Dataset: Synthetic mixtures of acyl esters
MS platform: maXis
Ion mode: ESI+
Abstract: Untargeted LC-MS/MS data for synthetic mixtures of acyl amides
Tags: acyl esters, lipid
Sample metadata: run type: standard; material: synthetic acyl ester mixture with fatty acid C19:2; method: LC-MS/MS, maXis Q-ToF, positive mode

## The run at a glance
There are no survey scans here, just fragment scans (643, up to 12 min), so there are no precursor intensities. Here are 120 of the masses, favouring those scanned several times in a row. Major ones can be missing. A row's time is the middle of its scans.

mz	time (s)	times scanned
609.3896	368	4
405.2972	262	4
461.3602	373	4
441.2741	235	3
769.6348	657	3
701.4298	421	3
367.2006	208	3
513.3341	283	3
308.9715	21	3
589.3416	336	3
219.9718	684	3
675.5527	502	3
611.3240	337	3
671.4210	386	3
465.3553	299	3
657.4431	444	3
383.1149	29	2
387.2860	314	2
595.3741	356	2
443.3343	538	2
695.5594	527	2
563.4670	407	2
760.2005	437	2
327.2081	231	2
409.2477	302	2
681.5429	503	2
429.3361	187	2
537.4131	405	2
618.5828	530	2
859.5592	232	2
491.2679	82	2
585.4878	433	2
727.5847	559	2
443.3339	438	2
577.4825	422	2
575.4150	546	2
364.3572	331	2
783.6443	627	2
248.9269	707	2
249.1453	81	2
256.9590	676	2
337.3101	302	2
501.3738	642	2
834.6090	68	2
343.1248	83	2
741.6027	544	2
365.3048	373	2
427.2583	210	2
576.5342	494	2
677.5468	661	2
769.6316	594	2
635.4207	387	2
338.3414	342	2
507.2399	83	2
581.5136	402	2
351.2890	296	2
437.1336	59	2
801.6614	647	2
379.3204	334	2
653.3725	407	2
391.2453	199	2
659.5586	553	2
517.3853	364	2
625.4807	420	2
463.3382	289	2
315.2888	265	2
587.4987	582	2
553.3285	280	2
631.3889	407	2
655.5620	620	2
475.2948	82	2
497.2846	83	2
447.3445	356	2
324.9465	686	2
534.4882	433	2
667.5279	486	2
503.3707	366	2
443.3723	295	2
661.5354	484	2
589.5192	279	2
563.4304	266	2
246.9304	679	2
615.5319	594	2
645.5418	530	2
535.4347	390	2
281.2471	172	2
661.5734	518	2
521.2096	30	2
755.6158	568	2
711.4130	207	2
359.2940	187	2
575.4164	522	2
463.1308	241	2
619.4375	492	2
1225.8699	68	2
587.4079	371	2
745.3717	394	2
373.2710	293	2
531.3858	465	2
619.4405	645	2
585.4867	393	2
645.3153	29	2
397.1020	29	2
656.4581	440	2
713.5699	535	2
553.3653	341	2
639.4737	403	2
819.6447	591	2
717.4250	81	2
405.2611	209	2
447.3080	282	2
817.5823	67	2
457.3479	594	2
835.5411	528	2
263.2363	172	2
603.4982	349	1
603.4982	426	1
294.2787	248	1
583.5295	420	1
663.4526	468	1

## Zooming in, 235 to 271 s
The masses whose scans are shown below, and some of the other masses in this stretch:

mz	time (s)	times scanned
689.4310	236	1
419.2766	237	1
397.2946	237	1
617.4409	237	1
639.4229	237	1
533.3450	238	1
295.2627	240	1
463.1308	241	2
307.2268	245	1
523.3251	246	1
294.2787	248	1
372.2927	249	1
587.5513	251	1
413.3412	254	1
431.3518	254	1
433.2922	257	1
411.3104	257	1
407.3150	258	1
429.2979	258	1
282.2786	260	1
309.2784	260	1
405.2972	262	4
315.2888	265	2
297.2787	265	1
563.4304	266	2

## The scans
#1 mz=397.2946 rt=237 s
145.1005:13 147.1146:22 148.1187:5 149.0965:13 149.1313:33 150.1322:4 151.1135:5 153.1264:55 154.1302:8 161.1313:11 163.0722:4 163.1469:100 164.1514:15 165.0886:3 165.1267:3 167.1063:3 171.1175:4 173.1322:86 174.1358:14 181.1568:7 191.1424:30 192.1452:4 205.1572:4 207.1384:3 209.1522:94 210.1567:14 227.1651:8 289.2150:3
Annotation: Assigned ions: 209.1522 C13H21O2+, 173.1322 C13H17+. Likely formula C23H40O5 ([M+H]+, ion C23H41O5+). (p = 0.74)

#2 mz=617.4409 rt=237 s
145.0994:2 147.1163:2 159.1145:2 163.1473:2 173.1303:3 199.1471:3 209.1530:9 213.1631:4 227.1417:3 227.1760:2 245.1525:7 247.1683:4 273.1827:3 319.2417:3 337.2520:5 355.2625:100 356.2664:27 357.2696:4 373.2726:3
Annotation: Assigned product ions: 245.1525 C16H21O2+, 209.1530 C13H21O2+. Tentative composition C37H61O7+.

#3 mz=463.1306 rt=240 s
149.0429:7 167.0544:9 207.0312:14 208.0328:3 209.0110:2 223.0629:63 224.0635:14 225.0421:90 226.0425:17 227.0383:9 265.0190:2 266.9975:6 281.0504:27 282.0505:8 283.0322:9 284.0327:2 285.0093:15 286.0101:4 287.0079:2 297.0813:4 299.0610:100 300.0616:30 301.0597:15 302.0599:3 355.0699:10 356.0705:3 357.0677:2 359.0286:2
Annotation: No formula scored well. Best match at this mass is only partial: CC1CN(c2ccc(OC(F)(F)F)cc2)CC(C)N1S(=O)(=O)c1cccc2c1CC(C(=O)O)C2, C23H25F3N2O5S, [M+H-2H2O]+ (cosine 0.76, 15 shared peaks).

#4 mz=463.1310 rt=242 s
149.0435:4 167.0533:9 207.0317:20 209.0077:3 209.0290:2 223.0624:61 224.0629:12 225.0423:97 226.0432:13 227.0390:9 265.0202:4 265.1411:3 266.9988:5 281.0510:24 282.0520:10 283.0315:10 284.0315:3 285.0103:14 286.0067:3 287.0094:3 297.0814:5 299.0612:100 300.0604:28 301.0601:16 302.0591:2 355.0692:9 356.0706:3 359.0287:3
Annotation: No formula scored well. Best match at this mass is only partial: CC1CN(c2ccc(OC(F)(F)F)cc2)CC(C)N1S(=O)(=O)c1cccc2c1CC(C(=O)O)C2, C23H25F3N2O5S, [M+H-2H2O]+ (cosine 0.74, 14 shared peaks).

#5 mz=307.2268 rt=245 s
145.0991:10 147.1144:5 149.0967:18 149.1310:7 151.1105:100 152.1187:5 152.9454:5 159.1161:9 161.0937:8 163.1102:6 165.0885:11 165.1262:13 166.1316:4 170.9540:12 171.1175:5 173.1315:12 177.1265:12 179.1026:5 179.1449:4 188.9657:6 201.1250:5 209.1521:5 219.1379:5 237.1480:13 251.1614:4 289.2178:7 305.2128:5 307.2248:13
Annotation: Fragments: 165.1262 C11H17O+, 151.1105 C10H15O+. Composition C19H31O3+; not identified further. (p = 1.00)

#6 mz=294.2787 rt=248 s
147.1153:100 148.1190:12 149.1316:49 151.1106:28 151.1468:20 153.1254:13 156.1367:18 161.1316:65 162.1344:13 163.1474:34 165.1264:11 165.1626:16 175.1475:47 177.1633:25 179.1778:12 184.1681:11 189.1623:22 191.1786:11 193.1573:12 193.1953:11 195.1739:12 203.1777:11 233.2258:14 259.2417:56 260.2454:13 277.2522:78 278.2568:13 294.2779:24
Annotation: Assigned ions: 177.1633 C13H21+, 161.1316 C12H17+, 151.1106 C10H15O+, 147.1153 C11H15+. Likely formula C19H35NO ([M+H]+, ion C19H36NO+). (p = 0.82)

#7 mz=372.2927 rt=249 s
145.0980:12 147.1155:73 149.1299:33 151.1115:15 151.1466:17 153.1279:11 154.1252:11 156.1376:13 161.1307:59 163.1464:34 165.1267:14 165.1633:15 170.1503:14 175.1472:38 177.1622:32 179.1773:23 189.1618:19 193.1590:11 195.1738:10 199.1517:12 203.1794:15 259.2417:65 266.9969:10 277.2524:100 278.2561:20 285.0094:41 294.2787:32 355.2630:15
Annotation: Tentative composition C21H42NO2S+. This spectrum alone may not be enough to confirm it.

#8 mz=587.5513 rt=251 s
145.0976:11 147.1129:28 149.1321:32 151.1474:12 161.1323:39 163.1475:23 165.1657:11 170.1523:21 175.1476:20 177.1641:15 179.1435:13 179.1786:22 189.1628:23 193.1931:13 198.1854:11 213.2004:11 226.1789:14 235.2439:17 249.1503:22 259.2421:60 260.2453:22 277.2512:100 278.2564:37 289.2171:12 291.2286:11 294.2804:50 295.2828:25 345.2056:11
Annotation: Appears at about the same time as scan 6, and together they fit one molecule, C19H35NO, as [M+H]+ there and [2M+H]+ here. The ion is then C38H71N2O2+.

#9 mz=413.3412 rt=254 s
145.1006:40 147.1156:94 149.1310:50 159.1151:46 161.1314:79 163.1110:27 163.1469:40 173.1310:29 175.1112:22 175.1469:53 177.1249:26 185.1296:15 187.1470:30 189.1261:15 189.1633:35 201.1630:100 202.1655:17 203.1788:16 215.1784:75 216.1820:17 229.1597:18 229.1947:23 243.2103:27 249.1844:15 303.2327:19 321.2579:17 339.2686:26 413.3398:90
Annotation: Tentative composition C28H45O2+. This scan alone may not settle the call. (p = 0.88)

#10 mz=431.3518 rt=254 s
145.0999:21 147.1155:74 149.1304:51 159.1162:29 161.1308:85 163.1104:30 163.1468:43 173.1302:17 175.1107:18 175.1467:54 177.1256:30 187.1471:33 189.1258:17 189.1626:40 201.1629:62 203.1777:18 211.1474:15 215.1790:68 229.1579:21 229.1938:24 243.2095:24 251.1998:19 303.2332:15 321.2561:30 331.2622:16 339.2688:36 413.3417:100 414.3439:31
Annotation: Peaks explained: 215.1790 C16H23+, 161.1308 C12H17+, 147.1155 C11H15+. Composition C28H47O3+; not identified further. (p = 1.00). Likely class: Steroids and steroid derivatives.
Chance of each structure for C28H48O4 [M+H-H2O]+:
- CCCCOC(=O)CCC(C)C1CCC2C3C(O)CC4CC(O)CCC4(C)C3CCC12C 0.07
- CC(C)COC(=O)CCC(C)C1CCC2C3C(O)CC4CC(O)CCC4(C)C3CCC12C 0.04
- CCCCOC(=O)CCC(C)C1CCC2C3CC(O)C4CC(O)CCC4(C)C3CCC12C (in silico) 0.03
- none of these 0.86

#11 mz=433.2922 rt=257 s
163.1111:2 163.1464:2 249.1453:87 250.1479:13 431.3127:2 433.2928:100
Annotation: Ranked ion formulas (unconfirmed): C24H42NaO5+, score 0.40. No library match.

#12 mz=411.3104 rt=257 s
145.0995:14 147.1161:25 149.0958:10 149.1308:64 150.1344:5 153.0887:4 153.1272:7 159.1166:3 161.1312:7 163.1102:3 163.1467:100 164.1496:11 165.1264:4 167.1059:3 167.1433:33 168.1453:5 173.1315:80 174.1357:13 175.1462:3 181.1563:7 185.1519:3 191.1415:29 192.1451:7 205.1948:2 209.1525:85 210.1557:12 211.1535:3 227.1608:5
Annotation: Fragment formulas: 209.1525 C13H21O2+, 191.1415 C13H19O+, 173.1315 C13H17+, 149.0958 C10H13O+, 147.1161 C11H15+, 145.0995 C11H13+. Likely formula C24H42O5 ([M+H]+, ion C24H43O5+). (p = 0.93) Likely class: Fatty Acyls.

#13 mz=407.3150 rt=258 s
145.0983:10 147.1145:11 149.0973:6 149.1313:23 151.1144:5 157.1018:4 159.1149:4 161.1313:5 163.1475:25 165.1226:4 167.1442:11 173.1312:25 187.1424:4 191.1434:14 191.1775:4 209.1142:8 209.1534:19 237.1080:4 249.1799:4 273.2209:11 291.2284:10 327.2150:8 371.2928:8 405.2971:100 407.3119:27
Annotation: Fragments: 371.2928 C25H39O2+, 173.1312 C13H17+, 161.1313 C12H17+. Composition C25H43O4+; not identified further.

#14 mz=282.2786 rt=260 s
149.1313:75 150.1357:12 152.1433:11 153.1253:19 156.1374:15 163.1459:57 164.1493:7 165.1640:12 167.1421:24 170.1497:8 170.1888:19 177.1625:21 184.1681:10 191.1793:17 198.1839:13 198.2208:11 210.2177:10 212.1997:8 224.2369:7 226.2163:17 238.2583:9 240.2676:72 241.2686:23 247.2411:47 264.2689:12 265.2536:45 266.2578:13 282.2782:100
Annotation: Peaks explained: 247.2411 C18H31+, 240.2676 C16H34N+, 167.1421 C11H19O+. Likely formula C18H35NO ([M+H]+, ion C18H36NO+). (p = 0.91)

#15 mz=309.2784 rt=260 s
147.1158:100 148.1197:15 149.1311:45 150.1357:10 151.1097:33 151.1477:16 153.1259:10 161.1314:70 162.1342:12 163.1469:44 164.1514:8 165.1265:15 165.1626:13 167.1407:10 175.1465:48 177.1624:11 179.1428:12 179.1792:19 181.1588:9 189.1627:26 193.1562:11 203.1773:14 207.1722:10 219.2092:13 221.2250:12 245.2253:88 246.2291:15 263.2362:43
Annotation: Mass differences fit C2H6O to 263.2362. Peaks explained: 245.2253 C18H29+, 147.1158 C11H15+. Tentatively the lipid FA 18:2 ethyl ester (C20H36O2, [M+H]+). (p = 0.60)

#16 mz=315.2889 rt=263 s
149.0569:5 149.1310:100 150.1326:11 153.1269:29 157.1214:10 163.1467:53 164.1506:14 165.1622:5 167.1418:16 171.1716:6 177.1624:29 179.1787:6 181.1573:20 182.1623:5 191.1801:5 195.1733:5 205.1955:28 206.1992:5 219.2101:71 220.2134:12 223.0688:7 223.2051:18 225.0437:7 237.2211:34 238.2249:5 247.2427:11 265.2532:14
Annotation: Fragments: 219.2101 C16H27+, 153.1269 C10H17O+. Likely formula C19H38O3 ([M+H]+, ion C19H39O3+). (p = 0.97) Likely class: Fatty Acyls.

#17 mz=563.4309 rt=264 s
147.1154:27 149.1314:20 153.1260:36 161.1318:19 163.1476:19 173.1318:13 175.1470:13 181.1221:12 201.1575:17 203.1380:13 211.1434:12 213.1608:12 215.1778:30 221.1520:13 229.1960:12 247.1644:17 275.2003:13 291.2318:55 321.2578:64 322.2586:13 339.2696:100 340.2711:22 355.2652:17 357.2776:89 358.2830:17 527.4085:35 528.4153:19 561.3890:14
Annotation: Assigned product ions: 357.2776 C24H37O2+, 215.1778 C16H23+, 153.1260 C10H17O+, 147.1154 C11H15+. Likely formula C34H58O6 ([M+H]+, ion C34H59O6+).

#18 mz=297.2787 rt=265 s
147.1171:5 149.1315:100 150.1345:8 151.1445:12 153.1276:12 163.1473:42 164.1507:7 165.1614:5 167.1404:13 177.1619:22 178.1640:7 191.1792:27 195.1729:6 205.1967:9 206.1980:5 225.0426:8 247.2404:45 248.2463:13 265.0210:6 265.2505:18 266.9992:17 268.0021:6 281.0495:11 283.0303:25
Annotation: Mass differences fit CH4O to 265.2505. Likely formula C19H36O2 ([M+H]+, ion C19H37O2+). (p = 0.92) Likely class: Fatty Acyls. This scan alone may not settle the call.

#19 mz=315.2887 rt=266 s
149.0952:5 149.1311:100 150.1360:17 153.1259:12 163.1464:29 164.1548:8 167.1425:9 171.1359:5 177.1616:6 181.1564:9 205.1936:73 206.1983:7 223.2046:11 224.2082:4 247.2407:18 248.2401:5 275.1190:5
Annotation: Peaks explained: 247.2407 C18H31+, 167.1425 C11H19O+, 153.1259 C10H17O+. Likely formula C19H38O3 ([M+H]+, ion C19H39O3+). (p = 0.96) Likely class: Fatty Acyls.

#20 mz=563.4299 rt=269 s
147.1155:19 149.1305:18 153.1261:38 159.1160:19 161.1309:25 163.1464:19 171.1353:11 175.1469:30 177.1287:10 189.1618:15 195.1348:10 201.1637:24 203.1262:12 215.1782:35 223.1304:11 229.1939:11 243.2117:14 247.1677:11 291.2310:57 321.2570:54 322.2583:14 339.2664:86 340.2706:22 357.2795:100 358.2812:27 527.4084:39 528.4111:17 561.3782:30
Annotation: Fragments: 215.1782 C16H23+, 175.1469 C13H19+, 161.1309 C12H17+, 159.1160 C12H15+, 153.1261 C10H17O+, 147.1155 C11H15+. Likely formula C34H58O6 ([M+H]+, ion C34H59O6+).

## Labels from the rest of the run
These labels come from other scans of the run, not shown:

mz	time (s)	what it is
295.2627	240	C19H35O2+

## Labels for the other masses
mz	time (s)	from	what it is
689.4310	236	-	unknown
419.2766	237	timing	probably [M+Na]+ of the molecule that gives 397.2946 (C23H40O5)
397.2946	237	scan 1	probably C23H40O5 [M+H]+
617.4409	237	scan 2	tentatively C37H61O7+
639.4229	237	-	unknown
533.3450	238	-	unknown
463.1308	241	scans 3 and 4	unknown
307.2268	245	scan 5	C19H31O3+
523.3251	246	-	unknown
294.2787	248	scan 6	probably C19H35NO [M+H]+
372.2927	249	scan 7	tentatively C21H42NO2S+
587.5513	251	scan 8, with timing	probably [2M+H]+ of the molecule that gives 294.2787 (C19H35NO)
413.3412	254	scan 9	tentatively C28H45O2+
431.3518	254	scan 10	C28H47O3+
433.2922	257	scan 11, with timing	probably [M+Na]+ of the molecule that gives 411.3104 (C24H42O5)
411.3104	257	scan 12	probably C24H42O5 [M+H]+
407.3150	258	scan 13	probably C25H43O4+
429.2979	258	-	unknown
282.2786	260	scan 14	probably C18H35NO [M+H]+
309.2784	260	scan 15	tentatively FA 18:2 ethyl ester, C20H36O2 [M+H]+
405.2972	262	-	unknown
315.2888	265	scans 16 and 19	probably C19H38O3 [M+H]+
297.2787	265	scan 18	probably C19H36O2 [M+H]+
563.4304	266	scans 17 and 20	probably C34H58O6 [M+H]+

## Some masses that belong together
- At 237 s, 2 masses probably come from one molecule, C23H40O5: 397.2946 [M+H]+ and 419.2766 [M+Na]+.
- At 248 s, 2 masses probably come from one molecule, C19H35NO: 294.2787 [M+H]+ and 587.5513 [2M+H]+.
- At 257 s, 2 masses probably come from one molecule, C24H42O5: 411.3104 [M+H]+ and 433.2922 [M+Na]+.